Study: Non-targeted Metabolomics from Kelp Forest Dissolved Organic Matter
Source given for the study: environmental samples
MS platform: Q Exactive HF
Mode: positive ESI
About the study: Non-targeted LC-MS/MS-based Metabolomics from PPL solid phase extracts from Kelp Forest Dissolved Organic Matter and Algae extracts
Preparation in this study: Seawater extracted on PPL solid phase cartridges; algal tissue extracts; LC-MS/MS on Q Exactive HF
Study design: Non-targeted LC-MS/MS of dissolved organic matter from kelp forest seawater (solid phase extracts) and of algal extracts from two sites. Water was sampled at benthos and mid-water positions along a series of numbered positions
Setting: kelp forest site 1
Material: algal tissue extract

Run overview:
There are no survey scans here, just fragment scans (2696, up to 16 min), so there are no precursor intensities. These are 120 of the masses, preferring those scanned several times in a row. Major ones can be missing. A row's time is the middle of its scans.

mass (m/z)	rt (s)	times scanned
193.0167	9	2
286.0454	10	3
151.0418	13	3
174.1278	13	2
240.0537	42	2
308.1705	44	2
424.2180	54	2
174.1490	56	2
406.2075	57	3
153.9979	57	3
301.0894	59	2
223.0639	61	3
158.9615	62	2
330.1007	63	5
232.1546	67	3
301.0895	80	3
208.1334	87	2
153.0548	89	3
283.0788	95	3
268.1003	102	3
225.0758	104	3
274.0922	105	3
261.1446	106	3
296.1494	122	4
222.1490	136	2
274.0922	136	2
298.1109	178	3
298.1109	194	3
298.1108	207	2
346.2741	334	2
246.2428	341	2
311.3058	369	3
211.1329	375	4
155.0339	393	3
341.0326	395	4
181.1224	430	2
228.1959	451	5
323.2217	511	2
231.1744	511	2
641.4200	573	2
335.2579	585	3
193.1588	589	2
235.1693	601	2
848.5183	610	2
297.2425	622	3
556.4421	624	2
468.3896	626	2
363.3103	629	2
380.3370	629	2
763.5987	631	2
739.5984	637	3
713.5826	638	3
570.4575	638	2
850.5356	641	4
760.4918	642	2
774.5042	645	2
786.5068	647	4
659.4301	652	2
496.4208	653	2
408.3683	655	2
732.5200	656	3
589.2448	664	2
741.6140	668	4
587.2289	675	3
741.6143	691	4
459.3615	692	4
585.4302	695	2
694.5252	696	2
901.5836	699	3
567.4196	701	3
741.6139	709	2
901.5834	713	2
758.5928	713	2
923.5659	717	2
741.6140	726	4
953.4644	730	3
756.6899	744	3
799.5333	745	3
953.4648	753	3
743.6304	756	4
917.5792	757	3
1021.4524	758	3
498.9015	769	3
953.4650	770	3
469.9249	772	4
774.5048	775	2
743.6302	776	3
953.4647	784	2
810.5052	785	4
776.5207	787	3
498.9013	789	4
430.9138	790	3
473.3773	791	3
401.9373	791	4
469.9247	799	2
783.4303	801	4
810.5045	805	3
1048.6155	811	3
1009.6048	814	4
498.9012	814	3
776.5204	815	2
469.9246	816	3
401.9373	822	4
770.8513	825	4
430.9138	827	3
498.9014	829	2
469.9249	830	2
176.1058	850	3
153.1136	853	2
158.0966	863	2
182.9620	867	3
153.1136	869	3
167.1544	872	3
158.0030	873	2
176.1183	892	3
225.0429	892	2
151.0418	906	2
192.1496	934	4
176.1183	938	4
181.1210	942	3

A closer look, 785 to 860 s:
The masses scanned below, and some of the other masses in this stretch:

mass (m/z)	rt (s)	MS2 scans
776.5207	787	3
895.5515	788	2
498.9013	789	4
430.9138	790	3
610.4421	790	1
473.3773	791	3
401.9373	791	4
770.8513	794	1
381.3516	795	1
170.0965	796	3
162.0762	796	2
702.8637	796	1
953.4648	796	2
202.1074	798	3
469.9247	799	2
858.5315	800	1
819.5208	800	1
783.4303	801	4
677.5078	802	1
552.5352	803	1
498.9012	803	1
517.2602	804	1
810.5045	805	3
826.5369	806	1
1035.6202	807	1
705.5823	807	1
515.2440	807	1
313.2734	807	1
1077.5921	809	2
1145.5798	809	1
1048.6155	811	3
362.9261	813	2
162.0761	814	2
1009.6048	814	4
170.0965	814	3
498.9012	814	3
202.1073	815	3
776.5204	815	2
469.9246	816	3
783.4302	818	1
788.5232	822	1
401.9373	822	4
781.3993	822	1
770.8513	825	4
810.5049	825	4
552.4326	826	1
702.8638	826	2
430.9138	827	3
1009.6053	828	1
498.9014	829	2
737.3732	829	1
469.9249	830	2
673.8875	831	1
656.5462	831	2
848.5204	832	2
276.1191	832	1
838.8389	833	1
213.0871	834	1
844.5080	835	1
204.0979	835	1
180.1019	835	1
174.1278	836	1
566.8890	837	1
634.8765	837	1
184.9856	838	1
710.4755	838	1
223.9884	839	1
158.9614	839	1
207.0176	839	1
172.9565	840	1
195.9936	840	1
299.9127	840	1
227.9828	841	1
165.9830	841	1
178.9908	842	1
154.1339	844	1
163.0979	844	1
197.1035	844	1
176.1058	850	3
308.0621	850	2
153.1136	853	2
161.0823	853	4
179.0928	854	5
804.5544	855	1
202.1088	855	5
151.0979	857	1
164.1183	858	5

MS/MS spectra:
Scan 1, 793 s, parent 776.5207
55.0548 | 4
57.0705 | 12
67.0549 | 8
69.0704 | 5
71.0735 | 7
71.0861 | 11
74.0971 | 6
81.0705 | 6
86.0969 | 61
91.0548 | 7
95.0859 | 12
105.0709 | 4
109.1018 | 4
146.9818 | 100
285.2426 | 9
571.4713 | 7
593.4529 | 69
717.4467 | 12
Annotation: Ion C42H76NNaO8P+, likely [M+Na]+ of C42H76NO8P; structure open. (p = 0.99). Likely class: Glycerophospholipids.
Peak formulas, by exact mass: m/z 717.4467 C39H67NaO8P+ loss of C3H9N; m/z 571.4713 C35H64NaO4+; m/z 285.2426 C17H33O3+; m/z 146.9818 C2H5NaO4P+; m/z 109.1018 C8H13+; m/z 105.0709 C8H9+; m/z 95.0859 C7H11+; m/z 91.0548 C7H7+; m/z 86.0969 C5H12N+; m/z 81.0705 C6H9+; m/z 74.0971 C4H12N+; m/z 71.0861 C5H11+; m/z 69.0704 C5H9+; m/z 67.0549 C5H7+; m/z 57.0705 C4H9+; m/z 55.0548 C4H7+

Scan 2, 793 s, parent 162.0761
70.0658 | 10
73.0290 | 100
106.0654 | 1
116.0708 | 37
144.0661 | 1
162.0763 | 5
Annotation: The ion is C6H12NO4+. (p = 0.99).
Peak formulas, by exact mass: m/z 162.0763 C6H12NO4+ precursor; m/z 116.0708 C5H10NO2+ loss of CH2O2; m/z 73.0290 C3H5O2+ loss of C3H7NO2; m/z 70.0658 C4H8N+ loss of C2H4O4

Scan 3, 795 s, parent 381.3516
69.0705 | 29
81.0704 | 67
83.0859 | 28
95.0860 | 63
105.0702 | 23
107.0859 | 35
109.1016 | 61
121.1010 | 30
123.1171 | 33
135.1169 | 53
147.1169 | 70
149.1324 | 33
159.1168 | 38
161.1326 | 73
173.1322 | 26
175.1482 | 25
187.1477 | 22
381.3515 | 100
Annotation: Ion C28H45+, likely [M+H-H2O]+ of C28H46O; structure open. (p = 0.72). Likely class: Steroids and steroid derivatives.
Peak formulas, by exact mass: m/z 381.3515 C28H45+ precursor; m/z 175.1482 C13H19+; m/z 173.1322 C13H17+; m/z 161.1326 C12H17+; m/z 159.1168 C12H15+; m/z 149.1324 C11H17+; m/z 147.1169 C11H15+; m/z 135.1169 C10H15+; m/z 123.1171 C9H15+; m/z 121.1010 C9H13+; m/z 109.1016 C8H13+; m/z 107.0859 C8H11+; m/z 105.0702 C8H9+; m/z 95.0860 C7H11+; m/z 83.0859 C6H11+; m/z 81.0704 C6H9+; m/z 69.0705 C5H9+
Candidates for C28H46O [M+H-H2O]+, with the chance of each: 0.12 24-Methylenecholesterol, C=C(CCC(C)C1CCC2C3CC=C4CC(O)CCC4(C)C3CCC12C)C(C)C; 0.88 none of these

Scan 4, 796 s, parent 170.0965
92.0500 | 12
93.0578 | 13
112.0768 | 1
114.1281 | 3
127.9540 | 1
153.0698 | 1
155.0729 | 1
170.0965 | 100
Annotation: The ion is C12H12N+. (p = 1.00). Likely class: Benzene and substituted derivatives.
Peak formulas, by exact mass: m/z 170.0965 C12H12N+ precursor; m/z 153.0698 C12H9+ loss of NH3; m/z 93.0578 C6H7N+•; m/z 92.0500 C6H6N+ loss of C6H6

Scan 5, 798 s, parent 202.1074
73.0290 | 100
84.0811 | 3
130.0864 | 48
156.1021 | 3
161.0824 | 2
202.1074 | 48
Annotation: The ion is C9H16NO4+. (p = 0.99). Likely class: Carboxylic acids and derivatives.
Peak formulas, by exact mass: m/z 202.1074 C9H16NO4+ precursor; m/z 130.0864 C6H12NO2+ loss of C3H4O2; m/z 73.0290 C3H5O2+

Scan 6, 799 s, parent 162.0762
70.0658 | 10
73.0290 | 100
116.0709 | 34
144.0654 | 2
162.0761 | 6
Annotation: The ion is C6H12NO4+. (p = 0.99).
Peak formulas, by exact mass: m/z 162.0761 C6H12NO4+ precursor; m/z 116.0709 C5H10NO2+ loss of CH2O2; m/z 73.0290 C3H5O2+ loss of C3H7NO2; m/z 70.0658 C4H8N+ loss of C2H4O4

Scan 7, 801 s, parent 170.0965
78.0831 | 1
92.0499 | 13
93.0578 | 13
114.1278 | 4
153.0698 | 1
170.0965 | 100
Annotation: The ion is C12H12N+. (p = 1.00). Likely class: Benzene and substituted derivatives.
Peak formulas, by exact mass: m/z 170.0965 C12H12N+ precursor; m/z 153.0698 C12H9+ loss of NH3; m/z 93.0578 C6H7N+•; m/z 92.0499 C6H6N+ loss of C6H6

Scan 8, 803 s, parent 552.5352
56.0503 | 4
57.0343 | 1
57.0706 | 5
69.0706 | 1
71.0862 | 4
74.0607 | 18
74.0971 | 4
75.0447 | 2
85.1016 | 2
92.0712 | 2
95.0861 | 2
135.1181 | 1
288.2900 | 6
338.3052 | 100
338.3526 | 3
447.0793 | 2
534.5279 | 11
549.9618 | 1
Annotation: Ion C35H70NO3+, likely [M+H]+ of C35H69NO3; structure open.

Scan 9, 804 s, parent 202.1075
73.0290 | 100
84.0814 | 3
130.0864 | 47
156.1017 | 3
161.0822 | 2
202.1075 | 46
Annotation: The ion is C9H16NO4+. (p = 0.99). Likely class: Carboxylic acids and derivatives.
Peak formulas, by exact mass: m/z 202.1075 C9H16NO4+ precursor; m/z 130.0864 C6H12NO2+ loss of C3H4O2; m/z 73.0290 C3H5O2+

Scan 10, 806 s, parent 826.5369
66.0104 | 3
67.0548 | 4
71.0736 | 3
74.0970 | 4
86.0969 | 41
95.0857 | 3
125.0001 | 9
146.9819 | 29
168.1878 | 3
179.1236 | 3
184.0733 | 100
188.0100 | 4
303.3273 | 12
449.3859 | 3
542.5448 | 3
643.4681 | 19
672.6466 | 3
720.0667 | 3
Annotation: The ion is C46H78NNaO8P+. (p = 0.94). Likely class: Glycerophospholipids. Another ion of the same compound would help confirm this.
Peak formulas, by exact mass: m/z 146.9819 C2H5NaO4P+; m/z 86.0969 C5H12N+; m/z 67.0548 C5H7+

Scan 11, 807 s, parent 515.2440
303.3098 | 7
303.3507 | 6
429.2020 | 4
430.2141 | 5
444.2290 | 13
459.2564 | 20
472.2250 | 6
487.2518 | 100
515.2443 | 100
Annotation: Ion C33H31N4O2+, likely [M+H]+ of C33H30N4O2; structure open. (p = 0.70).
Peak formulas, by exact mass: m/z 515.2443 C33H31N4O2+ precursor; m/z 487.2518 C32H31N4O+ loss of CO; m/z 459.2564 C31H31N4+ loss of C2O2

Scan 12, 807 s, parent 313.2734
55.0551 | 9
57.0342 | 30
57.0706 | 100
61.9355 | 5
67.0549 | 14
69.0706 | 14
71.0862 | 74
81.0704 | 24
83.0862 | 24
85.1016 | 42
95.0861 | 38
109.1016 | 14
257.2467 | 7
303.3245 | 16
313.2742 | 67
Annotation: The ion is C19H37O3+. (p = 1.00). Likely class: Glycerolipids.
Peak formulas, by exact mass: m/z 313.2742 C19H37O3+ precursor; m/z 109.1016 C8H13+; m/z 95.0861 C7H11+; m/z 85.1016 C6H13+; m/z 83.0862 C6H11+; m/z 81.0704 C6H9+; m/z 71.0862 C5H11+; m/z 69.0706 C5H9+; m/z 67.0549 C5H7+; m/z 57.0706 C4H9+; m/z 57.0342 C3H5O+; m/z 55.0551 C4H7+

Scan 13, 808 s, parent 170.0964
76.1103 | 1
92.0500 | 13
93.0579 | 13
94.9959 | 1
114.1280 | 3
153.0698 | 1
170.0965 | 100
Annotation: The ion is C12H12N+. (p = 1.00). Likely class: Benzene and substituted derivatives.
Peak formulas, by exact mass: m/z 170.0965 C12H12N+ precursor; m/z 153.0698 C12H9+ loss of NH3; m/z 93.0579 C6H7N+•; m/z 92.0500 C6H6N+ loss of C6H6

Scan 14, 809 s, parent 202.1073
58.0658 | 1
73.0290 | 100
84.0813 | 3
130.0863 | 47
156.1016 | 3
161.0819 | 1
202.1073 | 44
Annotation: The ion is C9H16NO4+. (p = 0.99). Likely class: Carboxylic acids and derivatives.
Peak formulas, by exact mass: m/z 202.1073 C9H16NO4+ precursor; m/z 130.0863 C6H12NO2+ loss of C3H4O2; m/z 73.0290 C3H5O2+

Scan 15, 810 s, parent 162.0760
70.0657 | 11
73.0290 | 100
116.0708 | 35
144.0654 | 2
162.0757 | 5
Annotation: The ion is C6H12NO4+. (p = 0.99).
Peak formulas, by exact mass: m/z 162.0757 C6H12NO4+ precursor; m/z 116.0708 C5H10NO2+ loss of CH2O2; m/z 73.0290 C3H5O2+ loss of C3H7NO2; m/z 70.0657 C4H8N+ loss of C2H4O4

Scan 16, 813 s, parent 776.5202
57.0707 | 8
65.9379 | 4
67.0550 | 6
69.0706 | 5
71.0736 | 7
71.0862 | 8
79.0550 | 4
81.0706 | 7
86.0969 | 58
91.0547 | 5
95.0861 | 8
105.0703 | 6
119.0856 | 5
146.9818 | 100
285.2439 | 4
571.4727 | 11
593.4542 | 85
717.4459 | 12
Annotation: Ion C42H76NNaO8P+, likely [M+Na]+ of C42H76NO8P; structure open. (p = 0.99). Likely class: Glycerophospholipids.
Peak formulas, by exact mass: m/z 146.9818 C2H5NaO4P+; m/z 119.0856 C9H11+; m/z 105.0703 C8H9+; m/z 95.0861 C7H11+; m/z 91.0547 C7H7+; m/z 86.0969 C5H12N+; m/z 81.0706 C6H9+; m/z 79.0550 C6H7+; m/z 71.0862 C5H11+; m/z 69.0706 C5H9+; m/z 67.0550 C5H7+; m/z 57.0707 C4H9+

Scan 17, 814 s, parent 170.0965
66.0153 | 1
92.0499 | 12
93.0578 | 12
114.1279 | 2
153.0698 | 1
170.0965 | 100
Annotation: The ion is C12H12N+. (p = 1.00). Likely class: Benzene and substituted derivatives.
Peak formulas, by exact mass: m/z 170.0965 C12H12N+ precursor; m/z 153.0698 C12H9+ loss of NH3; m/z 93.0578 C6H7N+•; m/z 92.0499 C6H6N+ loss of C6H6

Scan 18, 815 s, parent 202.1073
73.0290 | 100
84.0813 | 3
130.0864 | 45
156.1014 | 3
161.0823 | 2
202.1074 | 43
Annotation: The ion is C9H16NO4+. (p = 0.99). Likely class: Carboxylic acids and derivatives.
Peak formulas, by exact mass: m/z 202.1074 C9H16NO4+ precursor; m/z 130.0864 C6H12NO2+ loss of C3H4O2; m/z 73.0290 C3H5O2+

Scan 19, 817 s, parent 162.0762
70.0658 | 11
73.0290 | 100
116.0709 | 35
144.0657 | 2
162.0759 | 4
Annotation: The ion is C6H12NO4+. (p = 0.99).
Peak formulas, by exact mass: m/z 162.0759 C6H12NO4+ precursor; m/z 116.0709 C5H10NO2+ loss of CH2O2; m/z 73.0290 C3H5O2+ loss of C3H7NO2; m/z 70.0658 C4H8N+ loss of C2H4O4

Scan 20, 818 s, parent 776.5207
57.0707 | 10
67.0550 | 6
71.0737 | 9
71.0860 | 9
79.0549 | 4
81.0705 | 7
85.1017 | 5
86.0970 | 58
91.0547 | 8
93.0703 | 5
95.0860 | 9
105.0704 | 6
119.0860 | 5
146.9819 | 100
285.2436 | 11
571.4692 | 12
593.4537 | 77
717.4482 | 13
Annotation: Ion C42H76NNaO8P+, likely [M+Na]+ of C42H76NO8P; structure open. (p = 0.99). Likely class: Glycerophospholipids.
Peak formulas, by exact mass: m/z 717.4482 C39H67NaO8P+ loss of C3H9N; m/z 285.2436 C17H33O3+; m/z 146.9819 C2H5NaO4P+; m/z 119.0860 C9H11+; m/z 105.0704 C8H9+; m/z 95.0860 C7H11+; m/z 93.0703 C7H9+; m/z 91.0547 C7H7+; m/z 86.0970 C5H12N+; m/z 85.1017 C6H13+; m/z 81.0705 C6H9+; m/z 79.0549 C6H7+; m/z 71.0860 C5H11+; m/z 67.0550 C5H7+; m/z 57.0707 C4H9+

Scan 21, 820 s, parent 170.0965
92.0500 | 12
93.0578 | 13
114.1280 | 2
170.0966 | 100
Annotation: The ion is C12H12N+. (p = 1.00). Likely class: Benzene and substituted derivatives.
Peak formulas, by exact mass: m/z 170.0966 C12H12N+ precursor; m/z 93.0578 C6H7N+•; m/z 92.0500 C6H6N+ loss of C6H6

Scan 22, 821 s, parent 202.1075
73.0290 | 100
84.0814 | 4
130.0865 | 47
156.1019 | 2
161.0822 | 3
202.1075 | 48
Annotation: The ion is C9H16NO4+. (p = 0.99). Likely class: Carboxylic acids and derivatives.
Peak formulas, by exact mass: m/z 202.1075 C9H16NO4+ precursor; m/z 130.0865 C6H12NO2+ loss of C3H4O2; m/z 73.0290 C3H5O2+

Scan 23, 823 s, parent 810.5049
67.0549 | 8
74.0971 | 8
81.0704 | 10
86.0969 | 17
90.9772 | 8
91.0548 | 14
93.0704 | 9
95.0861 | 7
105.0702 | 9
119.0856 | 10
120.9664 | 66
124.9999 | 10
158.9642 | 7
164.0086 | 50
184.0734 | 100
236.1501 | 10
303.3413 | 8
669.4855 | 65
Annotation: Ion formula probably C45H74NNaO8P+. (p = 0.82). Likely class: Glycerophospholipids.
Peak formulas, by exact mass: m/z 236.1501 C10H22NO5+; m/z 164.0086 C2H8NNaO4P+; m/z 119.0856 C9H11+; m/z 105.0702 C8H9+; m/z 95.0861 C7H11+; m/z 93.0704 C7H9+; m/z 91.0548 C7H7+; m/z 86.0969 C5H12N+; m/z 81.0704 C6H9+; m/z 74.0971 C4H12N+; m/z 67.0549 C5H7+

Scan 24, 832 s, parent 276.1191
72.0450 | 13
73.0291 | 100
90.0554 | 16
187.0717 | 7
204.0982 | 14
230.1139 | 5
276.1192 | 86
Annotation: The ion is C10H18N3O6+. (p = 0.96).
Peak formulas, by exact mass: m/z 276.1192 C10H18N3O6+ precursor; m/z 230.1139 C9H16N3O4+ loss of CH2O2; m/z 204.0982 C7H14N3O4+ loss of C3H4O2; m/z 187.0717 C7H11N2O4+ loss of C3H7NO2; m/z 90.0554 C3H8NO2+; m/z 73.0291 C3H5O2+; m/z 72.0450 C3H6NO+

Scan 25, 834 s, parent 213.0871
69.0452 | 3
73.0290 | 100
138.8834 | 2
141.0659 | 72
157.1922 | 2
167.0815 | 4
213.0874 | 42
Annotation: Ion C9H13N2O4+, likely [M+H]+ of C9H12N2O4; structure open. (p = 0.84).
Peak formulas, by exact mass: m/z 213.0874 C9H13N2O4+ precursor; m/z 167.0815 C8H11N2O2+ loss of CH2O2; m/z 141.0659 C6H9N2O2+ loss of C3H4O2; m/z 73.0290 C3H5O2+
Candidates for C9H12N2O4 [M+H]+, with the chance of each: 0.12 3-[3-(2-carboxyethyl)imidazol-3-ium-1-yl]propanoic acid, O=C([O-])CC[n+]1ccn(CCC(=O)O)c1; 0.88 none of these

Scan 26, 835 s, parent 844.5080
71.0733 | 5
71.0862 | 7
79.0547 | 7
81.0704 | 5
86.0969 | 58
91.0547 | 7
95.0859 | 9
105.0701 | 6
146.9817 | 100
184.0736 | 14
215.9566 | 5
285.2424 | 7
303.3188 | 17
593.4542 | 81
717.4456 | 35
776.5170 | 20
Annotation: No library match. No formula scored well. Low-mass fragments fit 105.0701 C8H9+, 95.0859 C7H11+, 91.0547 C7H7+, 86.0969 C5H12N+, 81.0704 C6H9+, 79.0547 C6H7+, 71.0862 C5H11+.

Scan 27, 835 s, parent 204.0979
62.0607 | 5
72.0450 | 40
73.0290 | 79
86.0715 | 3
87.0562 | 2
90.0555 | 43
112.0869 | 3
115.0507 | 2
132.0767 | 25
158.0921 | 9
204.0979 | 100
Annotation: Ion formula probably C7H14N3O4+. (p = 0.82).
Peak formulas, by exact mass: m/z 204.0979 C7H14N3O4+ precursor; m/z 158.0921 C6H12N3O2+ loss of CH2O2; m/z 132.0767 C4H10N3O2+ loss of C3H4O2; m/z 90.0555 C3H8NO2+; m/z 86.0715 C3H8N3+; m/z 73.0290 C3H5O2+; m/z 72.0450 C3H6NO+; m/z 62.0607 C2H8NO+

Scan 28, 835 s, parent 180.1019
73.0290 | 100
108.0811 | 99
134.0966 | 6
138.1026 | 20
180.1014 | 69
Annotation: The ion is C10H14NO2+. (p = 1.00).
Peak formulas, by exact mass: m/z 180.1014 C10H14NO2+ precursor; m/z 134.0966 C9H12N+ loss of CH2O2; m/z 108.0811 C7H10N+ loss of C3H4O2; m/z 73.0290 C3H5O2+

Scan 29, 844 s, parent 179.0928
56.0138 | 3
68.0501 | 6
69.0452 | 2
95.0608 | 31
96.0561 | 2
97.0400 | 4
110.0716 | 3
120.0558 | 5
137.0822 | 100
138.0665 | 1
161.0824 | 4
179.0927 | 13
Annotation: The ion is C8H11N4O+. (p = 1.00).
Peak formulas, by exact mass: m/z 179.0927 C8H11N4O+ precursor; m/z 137.0822 C6H9N4+ loss of C2H2O; m/z 120.0558 C6H6N3+ loss of C2H5NO; m/z 97.0400 C4H5N2O+ loss of C4H6N2; m/z 95.0608 C5H7N2+ loss of C3H4N2O; m/z 68.0501 C4H6N+

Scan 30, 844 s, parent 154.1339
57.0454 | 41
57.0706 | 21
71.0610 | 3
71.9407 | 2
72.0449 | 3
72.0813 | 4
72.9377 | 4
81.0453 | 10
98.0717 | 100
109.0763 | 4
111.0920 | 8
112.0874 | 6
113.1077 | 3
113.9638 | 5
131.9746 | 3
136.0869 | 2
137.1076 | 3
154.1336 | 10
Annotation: Ion C8H16N3+, likely [M+H]+ of C8H15N3; structure open. (p = 0.93).
Peak formulas, by exact mass: m/z 154.1336 C8H16N3+ precursor; m/z 112.0874 C5H10N3+ loss of C3H6; m/z 111.0920 C6H11N2+ loss of C2H5N; m/z 98.0717 C4H8N3+ loss of C4H8; m/z 81.0453 C4H5N2+ loss of C4H11N; m/z 57.0706 C4H9+ loss of C4H7N3; m/z 57.0454 C2H5N2+ loss of C6H11N

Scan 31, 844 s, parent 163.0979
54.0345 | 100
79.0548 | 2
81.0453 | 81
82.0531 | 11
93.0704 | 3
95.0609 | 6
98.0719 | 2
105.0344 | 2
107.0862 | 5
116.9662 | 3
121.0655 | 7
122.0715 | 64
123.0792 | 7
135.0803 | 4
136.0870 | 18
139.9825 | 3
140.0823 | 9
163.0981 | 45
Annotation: The ion is C8H11N4+. (p = 1.00).
Peak formulas, by exact mass: m/z 163.0981 C8H11N4+ precursor; m/z 136.0870 C7H10N3+ loss of HCN; m/z 122.0715 C6H8N3+ loss of C2H3N; m/z 95.0609 C5H7N2+ loss of C3H4N2; m/z 81.0453 C4H5N2+ loss of C4H6N2; m/z 54.0345 C3H4N+

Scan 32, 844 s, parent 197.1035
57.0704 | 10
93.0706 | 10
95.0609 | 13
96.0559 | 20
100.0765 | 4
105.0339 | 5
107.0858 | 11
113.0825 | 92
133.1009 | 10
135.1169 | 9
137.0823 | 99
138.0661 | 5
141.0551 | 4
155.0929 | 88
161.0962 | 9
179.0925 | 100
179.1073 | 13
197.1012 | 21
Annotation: Ion C8H13N4O2+, likely [M+H]+ of C8H12N4O2; structure open. (p = 0.97).
Peak formulas, by exact mass: m/z 179.0925 C8H11N4O+ loss of H2O; m/z 155.0929 C6H11N4O+ loss of C2H2O; m/z 138.0661 C6H8N3O+ loss of C2H5NO; m/z 137.0823 C6H9N4+ loss of C2H4O2; m/z 113.0825 C4H9N4+ loss of C4H4O2; m/z 100.0765 C5H10NO+ loss of C3H3N3O; m/z 96.0559 C4H6N3+; m/z 95.0609 C5H7N2+; m/z 57.0704 C4H9+

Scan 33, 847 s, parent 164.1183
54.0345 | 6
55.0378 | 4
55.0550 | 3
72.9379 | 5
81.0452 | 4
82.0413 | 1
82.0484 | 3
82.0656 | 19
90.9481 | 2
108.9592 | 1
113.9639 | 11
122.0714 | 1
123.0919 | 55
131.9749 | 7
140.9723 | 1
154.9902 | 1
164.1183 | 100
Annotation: The ion is C9H14N3+. (p = 1.00).
Peak formulas, by exact mass: m/z 164.1183 C9H14N3+ precursor; m/z 123.0919 C7H11N2+ loss of C2H3N; m/z 82.0656 C5H8N+ loss of C4H6N2; m/z 81.0452 C4H5N2+ loss of C5H9N; m/z 55.0550 C4H7+; m/z 54.0345 C3H4N+

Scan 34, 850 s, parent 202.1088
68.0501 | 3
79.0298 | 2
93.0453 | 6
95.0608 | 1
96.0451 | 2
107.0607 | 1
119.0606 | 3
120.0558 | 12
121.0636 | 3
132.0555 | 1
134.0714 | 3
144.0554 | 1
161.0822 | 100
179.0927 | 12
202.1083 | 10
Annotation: The ion is C10H12N5+. (p = 0.99).
Peak formulas, by exact mass: m/z 202.1083 C10H12N5+ precursor; m/z 161.0822 C8H9N4+ loss of C2H3N; m/z 120.0558 C6H6N3+ loss of C4H6N2; m/z 93.0453 C5H5N2+

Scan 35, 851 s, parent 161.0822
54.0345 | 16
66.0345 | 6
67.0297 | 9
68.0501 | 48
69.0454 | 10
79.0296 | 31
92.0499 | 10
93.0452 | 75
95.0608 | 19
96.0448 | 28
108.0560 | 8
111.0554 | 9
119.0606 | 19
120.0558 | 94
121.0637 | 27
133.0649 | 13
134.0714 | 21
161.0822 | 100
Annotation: The ion is C8H9N4+. (p = 1.00).
Peak formulas, by exact mass: m/z 161.0822 C8H9N4+ precursor; m/z 134.0714 C7H8N3+ loss of HCN; m/z 121.0637 C6H7N3+•; m/z 120.0558 C6H6N3+ loss of C2H3N; m/z 119.0606 C7H7N2+ loss of CH2N2; m/z 108.0560 C5H6N3+ loss of C3H3N; m/z 95.0608 C5H7N2+ loss of C3H2N2; m/z 93.0452 C5H5N2+ loss of C3H4N2; m/z 92.0499 C6H6N+ loss of C2H3N3; m/z 79.0296 C4H3N2+ loss of C4H6N2; m/z 69.0454 C3H5N2+ loss of C5H4N2; m/z 68.0501 C4H6N+ loss of C4H3N3; m/z 67.0297 C3H3N2+ loss of C5H6N2; m/z 66.0345 C4H4N+ loss of C4H5N3; m/z 54.0345 C3H4N+

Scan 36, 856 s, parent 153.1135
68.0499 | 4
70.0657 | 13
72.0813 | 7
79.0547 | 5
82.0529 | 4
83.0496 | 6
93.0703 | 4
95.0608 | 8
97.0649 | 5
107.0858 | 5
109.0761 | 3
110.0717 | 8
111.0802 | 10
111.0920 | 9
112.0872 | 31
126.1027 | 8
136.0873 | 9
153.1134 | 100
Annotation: The ion is C7H13N4+. (p = 0.99).
Peak formulas, by exact mass: m/z 153.1134 C7H13N4+ precursor; m/z 136.0873 C7H10N3+ loss of NH3; m/z 126.1027 C6H12N3+ loss of HCN; m/z 112.0872 C5H10N3+ loss of C2H3N; m/z 111.0920 C6H11N2+ loss of CH2N2; m/z 110.0717 C5H8N3+ loss of C2H5N; m/z 109.0761 C6H9N2+ loss of CH4N2; m/z 95.0608 C5H7N2+ loss of C2H6N2; m/z 72.0813 C4H10N+ loss of C3H3N3; m/z 70.0657 C4H8N+ loss of C3H5N3; m/z 68.0499 C4H6N+ loss of C3H7N3

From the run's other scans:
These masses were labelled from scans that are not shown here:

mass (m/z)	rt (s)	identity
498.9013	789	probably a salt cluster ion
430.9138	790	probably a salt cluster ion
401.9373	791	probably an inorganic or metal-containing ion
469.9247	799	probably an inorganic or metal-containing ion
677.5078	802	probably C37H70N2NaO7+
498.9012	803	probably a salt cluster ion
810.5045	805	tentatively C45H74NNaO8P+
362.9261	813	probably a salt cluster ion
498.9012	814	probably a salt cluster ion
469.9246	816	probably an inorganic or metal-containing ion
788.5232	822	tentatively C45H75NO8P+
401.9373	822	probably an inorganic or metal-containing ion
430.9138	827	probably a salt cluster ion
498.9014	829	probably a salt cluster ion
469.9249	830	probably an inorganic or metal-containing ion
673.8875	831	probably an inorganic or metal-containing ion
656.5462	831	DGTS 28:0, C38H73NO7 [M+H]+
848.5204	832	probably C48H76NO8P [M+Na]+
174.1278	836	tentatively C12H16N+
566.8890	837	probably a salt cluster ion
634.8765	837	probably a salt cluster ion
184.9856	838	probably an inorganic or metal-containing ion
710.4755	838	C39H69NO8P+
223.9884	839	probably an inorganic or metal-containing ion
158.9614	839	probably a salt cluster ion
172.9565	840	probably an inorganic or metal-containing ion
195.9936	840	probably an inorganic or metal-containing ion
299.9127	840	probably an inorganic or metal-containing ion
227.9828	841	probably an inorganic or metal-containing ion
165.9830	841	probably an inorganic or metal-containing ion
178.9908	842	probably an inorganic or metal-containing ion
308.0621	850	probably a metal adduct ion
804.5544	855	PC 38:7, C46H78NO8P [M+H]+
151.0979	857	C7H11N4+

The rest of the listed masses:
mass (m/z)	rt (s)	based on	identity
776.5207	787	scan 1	probably C42H76NO8P [M+Na]+
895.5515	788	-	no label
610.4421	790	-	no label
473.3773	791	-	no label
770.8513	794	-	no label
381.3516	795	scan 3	probably C28H46O [M+H-H2O]+
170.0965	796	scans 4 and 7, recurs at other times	C12H12N+ (perhaps background, or a peak's tail)
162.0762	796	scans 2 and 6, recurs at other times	C6H12NO4+ (perhaps background, or a peak's tail)
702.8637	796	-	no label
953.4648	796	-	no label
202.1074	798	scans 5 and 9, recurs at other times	C9H16NO4+ (perhaps background, or a peak's tail)
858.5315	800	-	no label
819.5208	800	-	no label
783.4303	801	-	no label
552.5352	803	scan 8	probably C35H69NO3 [M+H]+
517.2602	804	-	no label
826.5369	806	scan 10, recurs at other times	probably C46H78NNaO8P+ (perhaps background, or a peak's tail)
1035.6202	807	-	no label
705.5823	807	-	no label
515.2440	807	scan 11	probably C33H30N4O2 [M+H]+
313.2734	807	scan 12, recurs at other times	C19H37O3+ (perhaps background, or a peak's tail)
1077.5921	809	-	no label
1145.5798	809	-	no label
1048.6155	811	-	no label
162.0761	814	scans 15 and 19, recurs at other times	C6H12NO4+ (perhaps background, or a peak's tail)
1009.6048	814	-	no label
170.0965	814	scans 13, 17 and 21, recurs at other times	C12H12N+ (perhaps background, or a peak's tail)
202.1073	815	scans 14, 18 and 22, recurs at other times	C9H16NO4+ (perhaps background, or a peak's tail)
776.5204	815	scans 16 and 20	probably C42H76NO8P [M+Na]+
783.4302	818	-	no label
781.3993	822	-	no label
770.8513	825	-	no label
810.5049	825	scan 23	tentatively C45H74NNaO8P+
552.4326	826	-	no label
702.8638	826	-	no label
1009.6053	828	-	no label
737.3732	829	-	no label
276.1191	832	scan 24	C10H18N3O6+
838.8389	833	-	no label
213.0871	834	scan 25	probably C9H12N2O4 [M+H]+
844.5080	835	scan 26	no label
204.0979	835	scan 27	tentatively C7H14N3O4+
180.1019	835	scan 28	C10H14NO2+
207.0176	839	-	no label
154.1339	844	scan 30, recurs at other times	probably C8H15N3 [M+H]+ (perhaps background, or a peak's tail)
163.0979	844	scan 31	C8H11N4+
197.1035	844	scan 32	probably C8H12N4O2 [M+H]+
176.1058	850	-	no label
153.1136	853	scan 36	C7H13N4+
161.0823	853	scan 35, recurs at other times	C8H9N4+ (perhaps background, or a peak's tail)
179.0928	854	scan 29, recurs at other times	C8H11N4O+ (perhaps background, or a peak's tail)
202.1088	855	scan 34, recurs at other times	C10H12N5+ (perhaps background, or a peak's tail)
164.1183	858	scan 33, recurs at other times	C9H14N3+ (perhaps background, or a peak's tail)